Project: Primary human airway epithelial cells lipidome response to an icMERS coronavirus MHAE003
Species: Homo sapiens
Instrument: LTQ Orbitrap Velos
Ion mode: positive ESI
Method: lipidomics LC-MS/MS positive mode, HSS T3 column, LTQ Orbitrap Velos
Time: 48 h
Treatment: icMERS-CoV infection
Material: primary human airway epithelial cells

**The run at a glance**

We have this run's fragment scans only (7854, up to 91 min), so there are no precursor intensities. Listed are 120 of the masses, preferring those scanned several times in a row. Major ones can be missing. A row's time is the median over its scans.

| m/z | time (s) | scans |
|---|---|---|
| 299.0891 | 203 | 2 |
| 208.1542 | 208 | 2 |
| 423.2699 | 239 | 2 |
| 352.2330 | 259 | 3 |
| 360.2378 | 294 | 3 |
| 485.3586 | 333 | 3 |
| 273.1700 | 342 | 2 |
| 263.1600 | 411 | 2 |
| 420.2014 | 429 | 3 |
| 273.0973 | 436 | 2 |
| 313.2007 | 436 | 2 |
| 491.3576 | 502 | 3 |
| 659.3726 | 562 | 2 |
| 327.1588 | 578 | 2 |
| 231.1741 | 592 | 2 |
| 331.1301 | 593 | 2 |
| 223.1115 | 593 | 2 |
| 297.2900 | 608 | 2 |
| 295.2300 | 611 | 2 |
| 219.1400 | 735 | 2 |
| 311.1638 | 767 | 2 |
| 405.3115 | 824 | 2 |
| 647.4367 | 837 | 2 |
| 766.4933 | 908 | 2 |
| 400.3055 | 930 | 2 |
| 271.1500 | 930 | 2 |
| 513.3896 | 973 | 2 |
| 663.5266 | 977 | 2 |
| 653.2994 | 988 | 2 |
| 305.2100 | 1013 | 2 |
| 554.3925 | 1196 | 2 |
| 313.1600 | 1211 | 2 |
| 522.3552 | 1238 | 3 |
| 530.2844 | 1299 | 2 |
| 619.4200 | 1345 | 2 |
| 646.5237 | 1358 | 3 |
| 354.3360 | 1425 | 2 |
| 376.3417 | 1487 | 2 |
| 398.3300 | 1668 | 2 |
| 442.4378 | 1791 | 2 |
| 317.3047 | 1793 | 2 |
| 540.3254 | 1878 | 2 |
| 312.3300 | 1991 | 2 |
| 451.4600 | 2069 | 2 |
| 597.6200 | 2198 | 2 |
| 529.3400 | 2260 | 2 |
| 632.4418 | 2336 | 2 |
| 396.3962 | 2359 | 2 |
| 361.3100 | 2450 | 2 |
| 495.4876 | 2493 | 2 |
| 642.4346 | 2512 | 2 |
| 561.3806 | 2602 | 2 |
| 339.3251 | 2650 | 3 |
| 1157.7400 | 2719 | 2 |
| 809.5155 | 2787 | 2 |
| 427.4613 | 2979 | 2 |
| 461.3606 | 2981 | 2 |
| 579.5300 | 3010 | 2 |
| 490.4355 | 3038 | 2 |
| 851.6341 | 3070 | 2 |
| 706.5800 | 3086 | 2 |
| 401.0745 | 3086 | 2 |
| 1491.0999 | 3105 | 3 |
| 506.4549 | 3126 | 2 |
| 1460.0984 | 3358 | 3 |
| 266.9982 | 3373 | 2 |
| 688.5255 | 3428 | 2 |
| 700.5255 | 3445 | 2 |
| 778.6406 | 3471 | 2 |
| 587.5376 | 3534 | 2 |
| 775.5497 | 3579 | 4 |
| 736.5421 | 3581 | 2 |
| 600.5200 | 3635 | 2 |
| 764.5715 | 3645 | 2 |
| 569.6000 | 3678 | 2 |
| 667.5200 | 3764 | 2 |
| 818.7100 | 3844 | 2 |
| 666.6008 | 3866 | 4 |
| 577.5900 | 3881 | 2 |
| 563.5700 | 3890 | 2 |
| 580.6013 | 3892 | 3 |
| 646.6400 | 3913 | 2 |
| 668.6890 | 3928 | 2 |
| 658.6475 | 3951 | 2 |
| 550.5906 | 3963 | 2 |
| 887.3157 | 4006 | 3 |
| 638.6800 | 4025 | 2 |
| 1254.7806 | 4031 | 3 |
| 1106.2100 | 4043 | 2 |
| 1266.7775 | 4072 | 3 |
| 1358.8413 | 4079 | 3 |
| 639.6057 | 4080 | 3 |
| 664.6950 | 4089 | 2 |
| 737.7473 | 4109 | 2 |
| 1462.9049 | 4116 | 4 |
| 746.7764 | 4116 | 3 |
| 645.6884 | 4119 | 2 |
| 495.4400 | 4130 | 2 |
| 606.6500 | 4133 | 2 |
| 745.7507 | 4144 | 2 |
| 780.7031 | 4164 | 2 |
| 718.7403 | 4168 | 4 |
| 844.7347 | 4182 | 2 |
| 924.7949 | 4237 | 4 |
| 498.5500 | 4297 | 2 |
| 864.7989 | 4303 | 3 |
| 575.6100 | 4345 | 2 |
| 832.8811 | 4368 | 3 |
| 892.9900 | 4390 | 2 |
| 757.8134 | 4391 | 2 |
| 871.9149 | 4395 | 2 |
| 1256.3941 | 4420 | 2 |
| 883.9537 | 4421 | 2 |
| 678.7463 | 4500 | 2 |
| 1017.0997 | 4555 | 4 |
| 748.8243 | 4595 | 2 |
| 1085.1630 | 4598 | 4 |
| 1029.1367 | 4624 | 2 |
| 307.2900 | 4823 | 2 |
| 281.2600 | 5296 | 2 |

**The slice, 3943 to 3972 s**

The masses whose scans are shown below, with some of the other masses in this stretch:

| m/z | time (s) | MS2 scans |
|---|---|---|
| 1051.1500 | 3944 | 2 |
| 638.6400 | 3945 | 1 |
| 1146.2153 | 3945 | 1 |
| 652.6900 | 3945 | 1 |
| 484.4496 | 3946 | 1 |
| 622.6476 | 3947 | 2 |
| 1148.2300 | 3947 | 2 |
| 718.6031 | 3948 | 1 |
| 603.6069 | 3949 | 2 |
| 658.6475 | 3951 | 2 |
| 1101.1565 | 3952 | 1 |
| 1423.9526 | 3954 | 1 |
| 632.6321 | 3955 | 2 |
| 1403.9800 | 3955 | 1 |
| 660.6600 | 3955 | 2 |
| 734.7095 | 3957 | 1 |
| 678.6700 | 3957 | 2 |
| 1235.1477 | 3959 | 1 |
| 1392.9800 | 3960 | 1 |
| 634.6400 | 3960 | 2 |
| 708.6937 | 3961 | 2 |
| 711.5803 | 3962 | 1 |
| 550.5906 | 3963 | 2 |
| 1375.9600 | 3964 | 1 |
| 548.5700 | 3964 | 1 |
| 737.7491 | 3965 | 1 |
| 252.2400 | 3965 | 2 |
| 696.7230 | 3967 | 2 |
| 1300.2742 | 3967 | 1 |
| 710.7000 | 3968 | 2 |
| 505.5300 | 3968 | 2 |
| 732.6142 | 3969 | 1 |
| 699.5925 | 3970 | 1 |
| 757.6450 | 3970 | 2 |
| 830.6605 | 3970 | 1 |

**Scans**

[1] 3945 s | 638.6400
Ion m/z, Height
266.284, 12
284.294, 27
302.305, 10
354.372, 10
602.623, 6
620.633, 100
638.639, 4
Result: Likely the lipid Cer 41:0;O2 (C41H83NO3, [M+H]+). Confidence 0.82.
Annotated peaks:
- 638.639 = C41H84NO3+ precursor
- 620.633 = C41H82NO2+
- 602.623 = C41H80NO+
- 354.372 = C23H48NO+
- 302.305 = C18H40NO2+
- 284.294 = C18H38NO+
- 266.284 = C18H36N+

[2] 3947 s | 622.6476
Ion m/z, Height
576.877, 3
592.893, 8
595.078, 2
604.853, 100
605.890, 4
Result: Ion formula probably C41H84NO2+.

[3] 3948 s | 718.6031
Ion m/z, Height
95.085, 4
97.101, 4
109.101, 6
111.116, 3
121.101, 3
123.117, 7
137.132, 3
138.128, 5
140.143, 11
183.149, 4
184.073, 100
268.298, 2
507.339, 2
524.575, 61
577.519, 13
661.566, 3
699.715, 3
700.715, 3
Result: By mass alone: 140.143 C9H18N+, 138.128 C9H16N+, 123.117 C9H15+, 109.101 C8H13+.

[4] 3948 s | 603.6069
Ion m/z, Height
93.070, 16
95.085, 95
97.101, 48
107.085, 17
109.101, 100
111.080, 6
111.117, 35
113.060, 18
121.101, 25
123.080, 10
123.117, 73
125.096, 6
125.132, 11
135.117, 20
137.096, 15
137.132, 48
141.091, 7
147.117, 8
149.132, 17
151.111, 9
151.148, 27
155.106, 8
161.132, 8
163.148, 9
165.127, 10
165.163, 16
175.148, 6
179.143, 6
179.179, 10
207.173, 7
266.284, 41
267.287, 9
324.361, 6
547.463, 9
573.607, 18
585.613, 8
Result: Formula candidates: C41H79O2+ 0.53. Under C41H79O2+: fragment formulas: 207.173 C14H23O+, 179.179 C13H23+, 179.143 C12H19O+, 175.148 C13H19+, 165.163 C12H21+, 165.127 C11H17O+, 163.148 C12H19+, 161.132 C12H17+, 155.106 C9H15O2+, 151.148 C11H19+, 151.111 C10H15O+, 149.132 C11H17+, 147.117 C11H15+, 141.091 C8H13O2+, 137.132 C10H17+, 137.096 C9H13O+, 135.117 C10H15+, 125.132 C9H17+, 125.096 C8H13O+, 123.117 C9H15+, 123.080 C8H11O+, 121.101 C9H13+, 113.060 C6H9O2+, 111.117 C8H15+, 111.080 C7H11O+, 109.101 C8H13+, 107.085 C8H11+, 97.101 C7H13+, 95.085 C7H11+, 93.070 C7H9+.

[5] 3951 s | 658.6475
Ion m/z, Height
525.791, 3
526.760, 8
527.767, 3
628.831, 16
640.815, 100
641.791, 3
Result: Reads as inorganic or metal-containing ion. Confidence 0.80.

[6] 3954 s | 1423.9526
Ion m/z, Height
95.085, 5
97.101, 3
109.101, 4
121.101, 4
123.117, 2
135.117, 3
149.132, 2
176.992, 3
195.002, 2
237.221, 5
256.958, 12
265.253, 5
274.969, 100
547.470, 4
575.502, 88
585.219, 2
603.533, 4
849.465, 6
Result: Tentatively the lipid CL 68:4 (C77H142O17P2, [M+Na]+). Confidence 0.53.
Annotated peaks:
- 274.969 = C3H10NaO9P2+
- 265.253 = C18H33O+
- 256.958 = C3H8NaO8P2+
- 237.221 = C16H29O+
- 109.101 = C8H13+
- 95.085 = C7H11+

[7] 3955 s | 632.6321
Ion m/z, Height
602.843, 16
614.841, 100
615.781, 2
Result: The ion is C42H82NO2+. This scan alone may not settle the call. Some main peaks are unassigned, so the spectrum may be mixed.

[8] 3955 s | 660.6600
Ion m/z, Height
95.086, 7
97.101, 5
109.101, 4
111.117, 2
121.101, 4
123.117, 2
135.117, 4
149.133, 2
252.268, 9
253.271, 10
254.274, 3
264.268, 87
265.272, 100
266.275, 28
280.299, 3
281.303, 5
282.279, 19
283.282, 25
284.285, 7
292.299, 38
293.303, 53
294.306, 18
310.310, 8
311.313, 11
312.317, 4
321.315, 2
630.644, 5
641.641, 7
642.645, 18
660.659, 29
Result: Level 3: Cer 44:1;O2 | C44H87NO3 | [M+H-H2O]+. Sum composition; the individual chains are not resolved.
Annotated peaks:
- 660.659 = C44H86NO2+ precursor
- 310.310 = C20H40NO+
- 292.299 = C20H38N+
- 282.279 = C18H36NO+
- 264.268 = C18H34N+
- 252.268 = C17H34N+
- 135.117 = C10H15+
- 97.101 = C7H13+
- 95.086 = C7H11+

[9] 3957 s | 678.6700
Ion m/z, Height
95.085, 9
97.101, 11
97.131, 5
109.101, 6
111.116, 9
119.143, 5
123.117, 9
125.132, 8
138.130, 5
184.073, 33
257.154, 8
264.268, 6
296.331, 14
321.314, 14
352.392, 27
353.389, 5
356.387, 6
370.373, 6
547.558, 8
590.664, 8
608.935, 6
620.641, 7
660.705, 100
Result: By mass alone: 125.132 C9H17+, 123.117 C9H15+, 111.116 C8H15+, 109.101 C8H13+, 97.101 C7H13+, 95.085 C7H11+.

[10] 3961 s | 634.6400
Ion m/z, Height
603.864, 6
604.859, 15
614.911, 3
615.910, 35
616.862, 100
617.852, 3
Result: Ion formula probably C42H82NO2+. The selected precursor is its M+2 isotope peak.

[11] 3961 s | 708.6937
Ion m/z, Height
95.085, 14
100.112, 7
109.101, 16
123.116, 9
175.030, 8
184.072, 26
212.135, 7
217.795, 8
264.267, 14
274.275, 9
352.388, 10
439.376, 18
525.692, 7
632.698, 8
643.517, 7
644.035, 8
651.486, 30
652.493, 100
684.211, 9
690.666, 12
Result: By mass alone: 123.116 C9H15+, 109.101 C8H13+, 100.112 C6H14N+, 95.085 C7H11+.

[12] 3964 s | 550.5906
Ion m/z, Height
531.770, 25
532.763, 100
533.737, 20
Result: Ion formula probably C37H76NO+.

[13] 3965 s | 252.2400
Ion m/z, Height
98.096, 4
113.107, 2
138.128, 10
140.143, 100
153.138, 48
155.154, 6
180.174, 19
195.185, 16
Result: Unknown.

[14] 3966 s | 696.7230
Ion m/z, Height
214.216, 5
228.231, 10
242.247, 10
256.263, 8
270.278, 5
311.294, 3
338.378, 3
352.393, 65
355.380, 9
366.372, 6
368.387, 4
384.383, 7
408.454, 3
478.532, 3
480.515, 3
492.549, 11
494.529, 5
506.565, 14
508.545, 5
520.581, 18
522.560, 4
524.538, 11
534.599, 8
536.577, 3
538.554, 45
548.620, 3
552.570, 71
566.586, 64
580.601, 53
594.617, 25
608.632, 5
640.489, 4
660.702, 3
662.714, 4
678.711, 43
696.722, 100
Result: Reads as inorganic or metal-containing ion. Confidence 0.80.

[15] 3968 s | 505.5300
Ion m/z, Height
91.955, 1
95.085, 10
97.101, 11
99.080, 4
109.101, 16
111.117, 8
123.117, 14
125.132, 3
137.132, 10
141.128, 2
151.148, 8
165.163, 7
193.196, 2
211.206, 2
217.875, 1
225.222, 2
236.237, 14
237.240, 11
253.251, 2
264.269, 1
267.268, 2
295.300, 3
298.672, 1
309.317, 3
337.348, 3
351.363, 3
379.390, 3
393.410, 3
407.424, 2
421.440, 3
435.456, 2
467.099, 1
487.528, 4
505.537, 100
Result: C35H69O+; most likely C35H68O as [M+H]+. No structure assigned. Confidence 0.87.
Annotated peaks:
- 505.537 = C35H69O+ precursor
- 435.456 = C30H59O+
- 421.440 = C29H57O+
- 407.424 = C28H55O+
- 393.410 = C27H53O+
- 351.363 = C24H47O+
- 337.348 = C23H45O+
- 295.300 = C20H39O+
- 267.268 = C18H35O+
- 253.251 = C17H33O+
- 225.222 = C15H29O+
- 211.206 = C14H27O+
- 193.196 = C14H25+
- 165.163 = C12H21+
- 151.148 = C11H19+
- 141.128 = C9H17O+
- 137.132 = C10H17+
- 125.132 = C9H17+
- 123.117 = C9H15+
- 111.117 = C8H15+
- 109.101 = C8H13+
- 99.080 = C6H11O+
- 97.101 = C7H13+
- 95.085 = C7H11+
Chance of each structure for C35H68O [M+H]+:
- pentatriacont-26-en-2-one, CCCCCCCCC=CCCCCCCCCCCCCCCCCCCCCCCCC(C)=O, p=7%
- pentatriacont-9-en-18-one, CCCCCCCCC=CCCCCCCCC(=O)CCCCCCCCCCCCCCCCC, p=6%
- not listed, p=87%

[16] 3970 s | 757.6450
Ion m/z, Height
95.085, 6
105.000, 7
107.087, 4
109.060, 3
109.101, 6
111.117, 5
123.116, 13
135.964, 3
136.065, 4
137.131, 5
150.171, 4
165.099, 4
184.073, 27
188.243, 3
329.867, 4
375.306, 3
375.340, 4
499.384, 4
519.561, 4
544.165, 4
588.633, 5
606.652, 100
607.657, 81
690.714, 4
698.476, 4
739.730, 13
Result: By mass alone: 123.116 C9H15+, 109.101 C8H13+, 95.085 C7H11+.

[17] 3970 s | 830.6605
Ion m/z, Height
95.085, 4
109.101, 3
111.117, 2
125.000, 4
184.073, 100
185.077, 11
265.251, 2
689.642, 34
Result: The ion is C47H93NO8P+. Confidence 0.97. Likely class: Glycerophospholipids.
Annotated peaks:
- 689.642 = C45H85O4+
- 184.073 = C5H15NO4P+
- 95.085 = C7H11+

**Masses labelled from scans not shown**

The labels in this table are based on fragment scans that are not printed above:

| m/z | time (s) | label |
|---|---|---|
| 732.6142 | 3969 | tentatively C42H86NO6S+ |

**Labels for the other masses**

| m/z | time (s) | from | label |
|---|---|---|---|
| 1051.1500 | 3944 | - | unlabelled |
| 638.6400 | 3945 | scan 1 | likely Cer 41:0;O2, C41H83NO3 [M+H]+ |
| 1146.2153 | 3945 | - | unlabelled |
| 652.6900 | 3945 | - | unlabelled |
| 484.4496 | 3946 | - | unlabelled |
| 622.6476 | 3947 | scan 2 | tentatively C41H84NO2+ |
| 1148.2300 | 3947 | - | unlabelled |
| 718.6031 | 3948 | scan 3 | unlabelled |
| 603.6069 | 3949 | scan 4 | unlabelled |
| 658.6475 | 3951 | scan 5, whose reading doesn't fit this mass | unlabelled |
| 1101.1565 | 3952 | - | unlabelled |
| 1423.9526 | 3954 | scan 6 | tentatively CL 68:4, C77H142O17P2 [M+Na]+ |
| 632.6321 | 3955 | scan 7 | probably C42H82NO2+ (the spectrum may be mixed) |
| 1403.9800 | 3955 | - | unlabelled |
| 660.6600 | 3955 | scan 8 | Cer 44:1;O2, C44H87NO3 [M+H-H2O]+ |
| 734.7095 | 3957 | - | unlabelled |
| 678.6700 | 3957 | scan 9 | unlabelled |
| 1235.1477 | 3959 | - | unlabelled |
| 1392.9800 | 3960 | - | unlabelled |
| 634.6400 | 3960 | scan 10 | perhaps an isotope peak of C42H82NO2+ |
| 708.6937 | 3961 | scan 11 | unlabelled |
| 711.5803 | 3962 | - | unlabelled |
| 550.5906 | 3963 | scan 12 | tentatively C37H76NO+ |
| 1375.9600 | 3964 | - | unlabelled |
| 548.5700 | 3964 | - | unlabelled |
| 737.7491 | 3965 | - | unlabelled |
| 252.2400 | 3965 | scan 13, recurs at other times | unlabelled (perhaps background, or a peak's tail) |
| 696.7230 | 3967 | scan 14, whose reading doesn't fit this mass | unlabelled |
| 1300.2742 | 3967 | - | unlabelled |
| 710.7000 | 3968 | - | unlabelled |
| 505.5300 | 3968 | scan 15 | probably C35H68O [M+H]+ |
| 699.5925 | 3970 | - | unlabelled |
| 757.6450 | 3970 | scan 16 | unlabelled |
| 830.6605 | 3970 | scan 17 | C47H93NO8P+ |